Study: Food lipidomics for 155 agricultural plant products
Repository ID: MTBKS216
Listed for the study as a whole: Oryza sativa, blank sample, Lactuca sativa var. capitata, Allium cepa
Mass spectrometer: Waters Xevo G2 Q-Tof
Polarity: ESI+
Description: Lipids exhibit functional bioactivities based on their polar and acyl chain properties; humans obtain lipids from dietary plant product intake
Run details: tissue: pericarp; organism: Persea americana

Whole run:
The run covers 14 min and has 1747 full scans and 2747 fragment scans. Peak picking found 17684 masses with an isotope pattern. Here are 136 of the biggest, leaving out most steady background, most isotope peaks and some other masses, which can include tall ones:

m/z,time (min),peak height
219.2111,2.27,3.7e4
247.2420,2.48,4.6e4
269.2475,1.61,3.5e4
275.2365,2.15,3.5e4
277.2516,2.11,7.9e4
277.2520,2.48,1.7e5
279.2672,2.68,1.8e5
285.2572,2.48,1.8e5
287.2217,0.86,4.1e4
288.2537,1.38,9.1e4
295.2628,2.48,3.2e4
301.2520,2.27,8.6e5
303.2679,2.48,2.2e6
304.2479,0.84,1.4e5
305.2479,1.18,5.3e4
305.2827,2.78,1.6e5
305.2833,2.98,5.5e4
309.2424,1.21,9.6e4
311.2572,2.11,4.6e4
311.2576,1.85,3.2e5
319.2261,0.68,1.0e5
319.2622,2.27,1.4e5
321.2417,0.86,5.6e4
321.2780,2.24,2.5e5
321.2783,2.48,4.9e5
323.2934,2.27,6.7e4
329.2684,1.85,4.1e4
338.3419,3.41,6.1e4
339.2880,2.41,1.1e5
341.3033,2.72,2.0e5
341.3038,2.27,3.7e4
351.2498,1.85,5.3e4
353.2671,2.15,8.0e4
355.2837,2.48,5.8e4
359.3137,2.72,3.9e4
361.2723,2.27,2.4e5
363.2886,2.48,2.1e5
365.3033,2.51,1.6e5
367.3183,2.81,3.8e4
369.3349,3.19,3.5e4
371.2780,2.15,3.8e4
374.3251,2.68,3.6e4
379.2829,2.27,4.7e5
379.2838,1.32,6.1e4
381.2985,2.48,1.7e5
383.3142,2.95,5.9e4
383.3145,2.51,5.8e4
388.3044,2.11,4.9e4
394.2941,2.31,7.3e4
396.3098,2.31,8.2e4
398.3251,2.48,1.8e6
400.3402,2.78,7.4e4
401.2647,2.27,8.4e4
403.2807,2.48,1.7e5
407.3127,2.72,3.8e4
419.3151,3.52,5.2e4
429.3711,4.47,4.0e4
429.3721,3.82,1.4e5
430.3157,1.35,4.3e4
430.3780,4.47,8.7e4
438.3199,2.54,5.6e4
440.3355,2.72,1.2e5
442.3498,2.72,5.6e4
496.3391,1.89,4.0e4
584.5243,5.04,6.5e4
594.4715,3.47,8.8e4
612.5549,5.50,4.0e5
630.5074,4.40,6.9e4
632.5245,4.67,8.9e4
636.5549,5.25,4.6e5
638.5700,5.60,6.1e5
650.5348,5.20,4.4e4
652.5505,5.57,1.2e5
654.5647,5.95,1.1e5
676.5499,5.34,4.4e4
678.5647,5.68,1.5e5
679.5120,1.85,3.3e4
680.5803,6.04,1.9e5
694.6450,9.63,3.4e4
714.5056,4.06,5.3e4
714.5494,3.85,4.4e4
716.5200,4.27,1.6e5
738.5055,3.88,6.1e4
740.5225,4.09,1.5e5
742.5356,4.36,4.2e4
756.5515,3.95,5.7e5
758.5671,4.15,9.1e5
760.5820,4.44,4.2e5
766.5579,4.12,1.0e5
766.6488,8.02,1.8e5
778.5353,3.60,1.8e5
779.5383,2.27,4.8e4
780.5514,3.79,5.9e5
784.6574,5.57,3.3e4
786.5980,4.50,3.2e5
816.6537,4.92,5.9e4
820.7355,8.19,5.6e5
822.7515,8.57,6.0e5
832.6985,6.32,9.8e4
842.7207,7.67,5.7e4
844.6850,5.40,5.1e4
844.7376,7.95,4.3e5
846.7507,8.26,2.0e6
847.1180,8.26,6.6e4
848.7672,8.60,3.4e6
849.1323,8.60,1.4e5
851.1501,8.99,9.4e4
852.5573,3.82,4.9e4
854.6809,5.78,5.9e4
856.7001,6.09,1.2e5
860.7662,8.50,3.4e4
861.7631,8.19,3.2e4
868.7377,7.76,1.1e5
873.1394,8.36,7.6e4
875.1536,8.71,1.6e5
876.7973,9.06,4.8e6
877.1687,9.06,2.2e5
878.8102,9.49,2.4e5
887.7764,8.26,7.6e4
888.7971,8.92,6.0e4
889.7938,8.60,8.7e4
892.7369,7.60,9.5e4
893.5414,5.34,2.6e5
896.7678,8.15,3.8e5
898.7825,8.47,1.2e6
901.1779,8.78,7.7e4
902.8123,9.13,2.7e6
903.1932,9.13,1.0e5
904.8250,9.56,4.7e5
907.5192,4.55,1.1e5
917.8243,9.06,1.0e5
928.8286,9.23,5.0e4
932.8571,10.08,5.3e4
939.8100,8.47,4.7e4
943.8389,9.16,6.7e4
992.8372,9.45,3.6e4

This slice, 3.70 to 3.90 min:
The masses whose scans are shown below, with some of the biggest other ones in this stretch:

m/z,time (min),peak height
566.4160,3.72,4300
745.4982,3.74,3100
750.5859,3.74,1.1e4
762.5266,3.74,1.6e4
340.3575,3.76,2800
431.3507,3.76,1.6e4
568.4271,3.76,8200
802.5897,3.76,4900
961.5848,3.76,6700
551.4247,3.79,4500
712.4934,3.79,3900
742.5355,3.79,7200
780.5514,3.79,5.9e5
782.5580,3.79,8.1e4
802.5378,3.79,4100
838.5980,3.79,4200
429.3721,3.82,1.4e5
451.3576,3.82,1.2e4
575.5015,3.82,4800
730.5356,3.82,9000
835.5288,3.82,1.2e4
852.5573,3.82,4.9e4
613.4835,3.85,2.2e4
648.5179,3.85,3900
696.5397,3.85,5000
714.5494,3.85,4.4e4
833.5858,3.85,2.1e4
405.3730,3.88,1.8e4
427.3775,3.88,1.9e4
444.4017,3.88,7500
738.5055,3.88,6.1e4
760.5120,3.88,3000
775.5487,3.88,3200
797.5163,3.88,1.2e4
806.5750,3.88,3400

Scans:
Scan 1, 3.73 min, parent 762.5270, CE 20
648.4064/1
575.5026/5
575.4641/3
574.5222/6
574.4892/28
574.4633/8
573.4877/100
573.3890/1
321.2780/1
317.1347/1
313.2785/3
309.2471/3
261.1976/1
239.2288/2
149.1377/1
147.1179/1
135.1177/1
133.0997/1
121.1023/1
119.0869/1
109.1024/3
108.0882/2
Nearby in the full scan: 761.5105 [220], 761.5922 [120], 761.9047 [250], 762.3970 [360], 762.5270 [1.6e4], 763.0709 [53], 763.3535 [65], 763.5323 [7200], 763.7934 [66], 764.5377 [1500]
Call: phosphatidylglycerol (or its isomer BMP); PG 34:3; C40H73O10P; [M+NH4]+.
Annotated peaks: 573.4877 C37H65O4+; 574.4633 C32H65NO5P+ (C8H12O5 lost); 574.5222 C37H68NO3+ (C3H9O7P lost); 575.5026 C37H67O4+ (C3H10NO6P lost)

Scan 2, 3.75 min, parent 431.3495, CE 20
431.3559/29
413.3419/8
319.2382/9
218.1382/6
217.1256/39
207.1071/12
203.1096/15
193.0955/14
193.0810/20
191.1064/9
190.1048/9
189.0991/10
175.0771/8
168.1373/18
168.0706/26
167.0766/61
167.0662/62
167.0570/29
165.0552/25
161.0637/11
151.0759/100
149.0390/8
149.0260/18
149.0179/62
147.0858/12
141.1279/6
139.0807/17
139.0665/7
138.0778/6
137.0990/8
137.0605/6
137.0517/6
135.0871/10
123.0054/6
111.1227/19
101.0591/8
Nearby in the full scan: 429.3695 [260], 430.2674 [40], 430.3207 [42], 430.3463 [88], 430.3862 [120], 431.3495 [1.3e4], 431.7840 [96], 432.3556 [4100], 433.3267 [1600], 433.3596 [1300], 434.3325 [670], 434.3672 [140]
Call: By mass alone: 141.1279 C9H17O+, 137.0605 C8H9O2+.

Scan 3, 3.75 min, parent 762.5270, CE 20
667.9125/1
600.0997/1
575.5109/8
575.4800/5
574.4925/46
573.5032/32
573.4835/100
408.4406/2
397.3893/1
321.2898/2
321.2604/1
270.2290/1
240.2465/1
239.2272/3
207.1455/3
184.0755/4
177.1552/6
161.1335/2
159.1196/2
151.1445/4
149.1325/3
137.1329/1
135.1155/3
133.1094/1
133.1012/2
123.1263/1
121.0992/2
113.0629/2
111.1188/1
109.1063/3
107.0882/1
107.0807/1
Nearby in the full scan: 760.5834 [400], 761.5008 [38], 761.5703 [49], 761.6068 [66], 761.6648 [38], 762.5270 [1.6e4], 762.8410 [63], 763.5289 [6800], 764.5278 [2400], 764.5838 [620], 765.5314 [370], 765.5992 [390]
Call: Composition C40H77NO10P+; not identified further.

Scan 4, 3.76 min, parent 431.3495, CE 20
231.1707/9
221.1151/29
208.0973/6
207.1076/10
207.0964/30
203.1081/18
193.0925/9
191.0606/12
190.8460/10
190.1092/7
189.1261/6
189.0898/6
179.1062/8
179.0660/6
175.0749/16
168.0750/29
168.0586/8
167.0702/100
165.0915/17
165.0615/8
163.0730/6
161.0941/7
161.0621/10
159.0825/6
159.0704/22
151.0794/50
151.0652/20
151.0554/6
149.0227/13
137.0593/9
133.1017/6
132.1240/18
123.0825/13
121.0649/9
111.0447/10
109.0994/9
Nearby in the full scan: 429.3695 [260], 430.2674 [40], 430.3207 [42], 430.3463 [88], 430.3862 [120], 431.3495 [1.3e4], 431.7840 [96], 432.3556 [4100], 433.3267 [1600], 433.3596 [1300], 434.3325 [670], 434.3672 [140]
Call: By mass alone: 133.1017 C10H13+, 111.0447 C6H7O2+.

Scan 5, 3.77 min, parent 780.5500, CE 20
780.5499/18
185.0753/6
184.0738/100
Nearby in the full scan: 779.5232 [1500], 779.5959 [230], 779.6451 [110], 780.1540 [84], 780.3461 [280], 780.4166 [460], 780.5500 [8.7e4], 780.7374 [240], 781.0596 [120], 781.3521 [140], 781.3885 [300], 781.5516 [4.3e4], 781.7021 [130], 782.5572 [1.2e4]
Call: Likely formula C44H78NO8P ([M+H]+, ion C44H79NO8P+). This scan alone may not settle the call.
Annotated peaks: 184.0738 C5H15NO4P+; 780.5499 precursor

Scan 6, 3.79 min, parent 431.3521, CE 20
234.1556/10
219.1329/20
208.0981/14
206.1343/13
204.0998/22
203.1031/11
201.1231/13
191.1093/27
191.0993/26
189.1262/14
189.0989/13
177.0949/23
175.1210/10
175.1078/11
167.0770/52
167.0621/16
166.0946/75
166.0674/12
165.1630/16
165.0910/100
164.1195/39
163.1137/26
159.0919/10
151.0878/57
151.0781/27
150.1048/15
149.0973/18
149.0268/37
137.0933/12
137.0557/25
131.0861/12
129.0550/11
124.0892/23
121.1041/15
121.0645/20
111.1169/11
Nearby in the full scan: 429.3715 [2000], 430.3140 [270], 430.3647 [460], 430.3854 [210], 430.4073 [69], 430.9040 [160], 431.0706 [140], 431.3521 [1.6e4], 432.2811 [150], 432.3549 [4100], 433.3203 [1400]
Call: By mass alone: 165.1630 C12H21+, 159.0919 C10H11N2+, 131.0861 C10H11+, 129.0550 C6H9O3+, 111.1169 C8H15+.

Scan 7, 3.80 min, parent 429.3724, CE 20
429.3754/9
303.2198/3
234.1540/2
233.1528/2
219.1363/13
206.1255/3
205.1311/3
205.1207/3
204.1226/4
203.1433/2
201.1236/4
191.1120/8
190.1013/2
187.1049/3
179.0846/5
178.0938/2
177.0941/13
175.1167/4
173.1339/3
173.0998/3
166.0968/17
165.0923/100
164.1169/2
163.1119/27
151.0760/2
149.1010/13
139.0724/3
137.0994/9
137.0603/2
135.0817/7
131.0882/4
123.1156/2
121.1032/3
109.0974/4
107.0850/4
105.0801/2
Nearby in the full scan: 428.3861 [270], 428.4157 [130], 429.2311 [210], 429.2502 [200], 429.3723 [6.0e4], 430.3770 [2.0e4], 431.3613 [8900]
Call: Composition C29H49O2+; not identified further. This scan alone may not settle the call.

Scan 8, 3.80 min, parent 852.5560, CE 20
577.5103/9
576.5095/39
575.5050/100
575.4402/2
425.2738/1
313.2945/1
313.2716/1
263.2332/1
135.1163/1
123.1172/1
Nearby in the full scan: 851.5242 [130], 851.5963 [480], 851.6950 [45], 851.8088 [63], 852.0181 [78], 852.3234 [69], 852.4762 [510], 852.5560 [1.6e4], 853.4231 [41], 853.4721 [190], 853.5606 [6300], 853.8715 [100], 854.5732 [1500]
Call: Tentative composition C43H83NO13P+.
Annotated peaks: 575.5050 C37H67O4+

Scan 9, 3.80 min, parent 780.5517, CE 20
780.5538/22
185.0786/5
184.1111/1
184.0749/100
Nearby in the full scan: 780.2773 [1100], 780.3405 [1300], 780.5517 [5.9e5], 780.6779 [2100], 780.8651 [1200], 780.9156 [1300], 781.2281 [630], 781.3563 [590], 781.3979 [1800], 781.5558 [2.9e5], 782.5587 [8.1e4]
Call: Likely formula C44H78NO8P ([M+H]+, ion C44H79NO8P+). Likely class: Glycerophospholipids.
Annotated peaks: 184.0749 C12H10NO+; 780.5538 precursor

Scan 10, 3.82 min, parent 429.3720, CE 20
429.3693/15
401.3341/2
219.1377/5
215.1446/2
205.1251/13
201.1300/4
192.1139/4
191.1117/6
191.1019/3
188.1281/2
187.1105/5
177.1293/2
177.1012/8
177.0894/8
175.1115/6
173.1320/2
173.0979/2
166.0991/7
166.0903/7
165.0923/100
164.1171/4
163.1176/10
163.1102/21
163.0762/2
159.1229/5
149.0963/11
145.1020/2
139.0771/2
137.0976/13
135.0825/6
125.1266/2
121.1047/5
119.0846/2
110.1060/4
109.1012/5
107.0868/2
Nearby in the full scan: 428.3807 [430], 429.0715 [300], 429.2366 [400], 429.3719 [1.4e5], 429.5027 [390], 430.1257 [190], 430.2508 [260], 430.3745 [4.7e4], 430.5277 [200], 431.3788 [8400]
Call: Composition C29H49O2+; not identified further. This scan alone may not settle the call.

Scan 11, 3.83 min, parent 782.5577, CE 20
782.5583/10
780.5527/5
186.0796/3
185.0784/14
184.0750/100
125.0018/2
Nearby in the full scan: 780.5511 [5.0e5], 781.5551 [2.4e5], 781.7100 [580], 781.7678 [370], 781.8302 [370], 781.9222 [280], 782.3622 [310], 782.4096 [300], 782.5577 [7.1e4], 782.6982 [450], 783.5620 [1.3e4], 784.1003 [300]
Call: Likely the lipid PC 36:5 (C44H78NO8P, [M+H]+). What was isolated is the M+2 isotope of that ion.

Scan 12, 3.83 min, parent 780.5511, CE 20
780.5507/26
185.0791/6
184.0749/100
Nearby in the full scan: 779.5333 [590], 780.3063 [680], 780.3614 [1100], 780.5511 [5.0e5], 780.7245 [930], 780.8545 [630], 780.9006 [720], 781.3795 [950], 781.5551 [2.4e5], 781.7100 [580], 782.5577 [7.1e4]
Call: Likely formula C44H78NO8P ([M+H]+, ion C44H79NO8P+). Likely class: Glycerophospholipids. This scan alone may not settle the call.
Annotated peaks: 184.0749 C12H10NO+; 780.5507 precursor

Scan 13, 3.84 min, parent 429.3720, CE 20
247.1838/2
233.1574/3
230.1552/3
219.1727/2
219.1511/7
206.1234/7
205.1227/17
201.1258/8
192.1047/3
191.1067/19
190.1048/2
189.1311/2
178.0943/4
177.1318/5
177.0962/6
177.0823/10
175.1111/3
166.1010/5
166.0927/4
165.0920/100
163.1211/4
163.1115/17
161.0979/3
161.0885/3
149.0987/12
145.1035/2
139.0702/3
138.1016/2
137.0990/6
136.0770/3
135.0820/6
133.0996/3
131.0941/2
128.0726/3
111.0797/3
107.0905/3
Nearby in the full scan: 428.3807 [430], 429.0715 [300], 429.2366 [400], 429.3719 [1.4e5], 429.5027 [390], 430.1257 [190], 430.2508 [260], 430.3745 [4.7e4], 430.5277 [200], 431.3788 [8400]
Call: Composition C29H49O2+; not identified further. This scan alone may not settle the call.
Annotated peaks: 163.1115 C11H15O+; 165.0920 C10H13O2+; 191.1067 C12H15O2+; 205.1227 C13H17O2+

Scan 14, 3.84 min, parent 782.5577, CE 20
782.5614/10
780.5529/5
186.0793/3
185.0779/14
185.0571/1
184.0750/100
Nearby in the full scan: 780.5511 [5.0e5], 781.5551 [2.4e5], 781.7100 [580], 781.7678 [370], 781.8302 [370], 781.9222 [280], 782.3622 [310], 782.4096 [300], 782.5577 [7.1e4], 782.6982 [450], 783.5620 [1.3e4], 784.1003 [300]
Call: Likely the lipid PC 36:5 (C44H78NO8P, [M+H]+). What was isolated is the M+2 isotope of that ion.

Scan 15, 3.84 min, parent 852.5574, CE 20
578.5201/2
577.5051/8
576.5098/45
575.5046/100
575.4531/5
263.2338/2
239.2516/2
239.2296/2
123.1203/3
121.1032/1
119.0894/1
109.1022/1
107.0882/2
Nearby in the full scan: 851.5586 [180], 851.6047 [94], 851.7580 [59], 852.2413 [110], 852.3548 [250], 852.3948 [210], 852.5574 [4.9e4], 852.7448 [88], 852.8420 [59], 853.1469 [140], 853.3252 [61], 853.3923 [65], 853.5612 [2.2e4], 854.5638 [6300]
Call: Tentative composition C43H83NO13P+.
Annotated peaks: 575.4531 C32H63O8+; 575.5046 C37H67O4+; 577.5051 C33H69O7+

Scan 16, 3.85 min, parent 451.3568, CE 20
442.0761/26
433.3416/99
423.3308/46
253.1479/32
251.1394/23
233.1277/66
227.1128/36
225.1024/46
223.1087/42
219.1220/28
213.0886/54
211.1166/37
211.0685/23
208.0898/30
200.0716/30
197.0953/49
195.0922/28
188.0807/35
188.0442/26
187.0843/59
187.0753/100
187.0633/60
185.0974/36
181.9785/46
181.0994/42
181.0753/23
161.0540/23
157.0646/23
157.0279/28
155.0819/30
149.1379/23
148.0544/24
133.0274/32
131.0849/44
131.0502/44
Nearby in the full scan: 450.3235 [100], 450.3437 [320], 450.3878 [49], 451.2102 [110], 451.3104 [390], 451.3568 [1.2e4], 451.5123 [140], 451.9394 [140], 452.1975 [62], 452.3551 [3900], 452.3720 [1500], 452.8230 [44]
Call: Tentative composition C31H47O2+. Much of the strong signal is not assigned to this ion.

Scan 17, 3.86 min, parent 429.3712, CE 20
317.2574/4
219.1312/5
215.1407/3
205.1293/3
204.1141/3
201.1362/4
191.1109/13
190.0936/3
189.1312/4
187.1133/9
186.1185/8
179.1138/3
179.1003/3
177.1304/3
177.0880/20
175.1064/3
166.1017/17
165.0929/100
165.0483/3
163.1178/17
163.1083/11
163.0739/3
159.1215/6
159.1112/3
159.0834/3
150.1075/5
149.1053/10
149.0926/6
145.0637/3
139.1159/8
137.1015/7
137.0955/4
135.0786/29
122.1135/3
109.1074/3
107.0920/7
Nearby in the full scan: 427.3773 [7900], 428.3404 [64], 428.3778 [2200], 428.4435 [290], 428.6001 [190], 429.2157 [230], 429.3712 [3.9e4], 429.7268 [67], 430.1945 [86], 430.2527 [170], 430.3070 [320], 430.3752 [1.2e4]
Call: Composition C29H49O2+; not identified further. Much of the strong signal is not assigned to this ion.

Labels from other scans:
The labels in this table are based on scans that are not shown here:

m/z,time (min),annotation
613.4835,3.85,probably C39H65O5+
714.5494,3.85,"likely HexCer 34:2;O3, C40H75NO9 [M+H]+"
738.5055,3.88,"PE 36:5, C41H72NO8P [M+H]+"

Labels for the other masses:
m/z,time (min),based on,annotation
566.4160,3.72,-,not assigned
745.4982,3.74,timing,probably [M+H]+ of the molecule that gives 762.5266 (PG 34:3 or its isomer BMP)
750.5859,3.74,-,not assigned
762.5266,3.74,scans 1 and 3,"PG 34:3 or its isomer BMP, C40H73O10P [M+NH4]+"
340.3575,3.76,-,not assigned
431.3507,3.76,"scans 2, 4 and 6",not assigned
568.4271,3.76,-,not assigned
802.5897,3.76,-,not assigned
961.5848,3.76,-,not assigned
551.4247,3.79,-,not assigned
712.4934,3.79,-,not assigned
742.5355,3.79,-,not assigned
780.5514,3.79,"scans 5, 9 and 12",probably C44H78NO8P [M+H]+
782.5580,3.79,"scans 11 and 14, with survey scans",probably an isotope peak of 780.5514
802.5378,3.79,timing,probably [M+Na]+ of the molecule that gives 780.5514 (C44H78NO8P)
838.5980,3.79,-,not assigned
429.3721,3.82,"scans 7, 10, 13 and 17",probably C29H49O2+
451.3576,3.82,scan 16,tentatively C31H47O2+ (the spectrum may be mixed)
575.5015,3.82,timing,probably an in-source fragment of the molecule that gives 852.5573 (tentatively C43H83NO13P+)
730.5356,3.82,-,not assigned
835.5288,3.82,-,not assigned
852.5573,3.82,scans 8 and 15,tentatively C43H83NO13P+
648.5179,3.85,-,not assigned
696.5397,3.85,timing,probably [M+H-H2O]+ of the molecule that gives 714.5494 (likely HexCer 34:2;O3)
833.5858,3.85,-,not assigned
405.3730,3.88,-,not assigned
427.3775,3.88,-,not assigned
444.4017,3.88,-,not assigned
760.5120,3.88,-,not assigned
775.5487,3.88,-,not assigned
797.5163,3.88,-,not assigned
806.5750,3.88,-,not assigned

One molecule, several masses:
- At 3.74 min, 2 masses probably come from one molecule, PG 34:3 or its isomer BMP (C40H73O10P): 762.5266 [M+NH4]+ and 745.4982 [M+H]+.
- At 3.79 min, 2 masses probably come from one molecule, C44H78NO8P: 780.5514 [M+H]+ and 802.5378 [M+Na]+.
- At 3.85 min, 2 masses probably come from one molecule, likely HexCer 34:2;O3 (C40H75NO9): 714.5494 [M+H]+ and 696.5397 [M+H-H2O]+.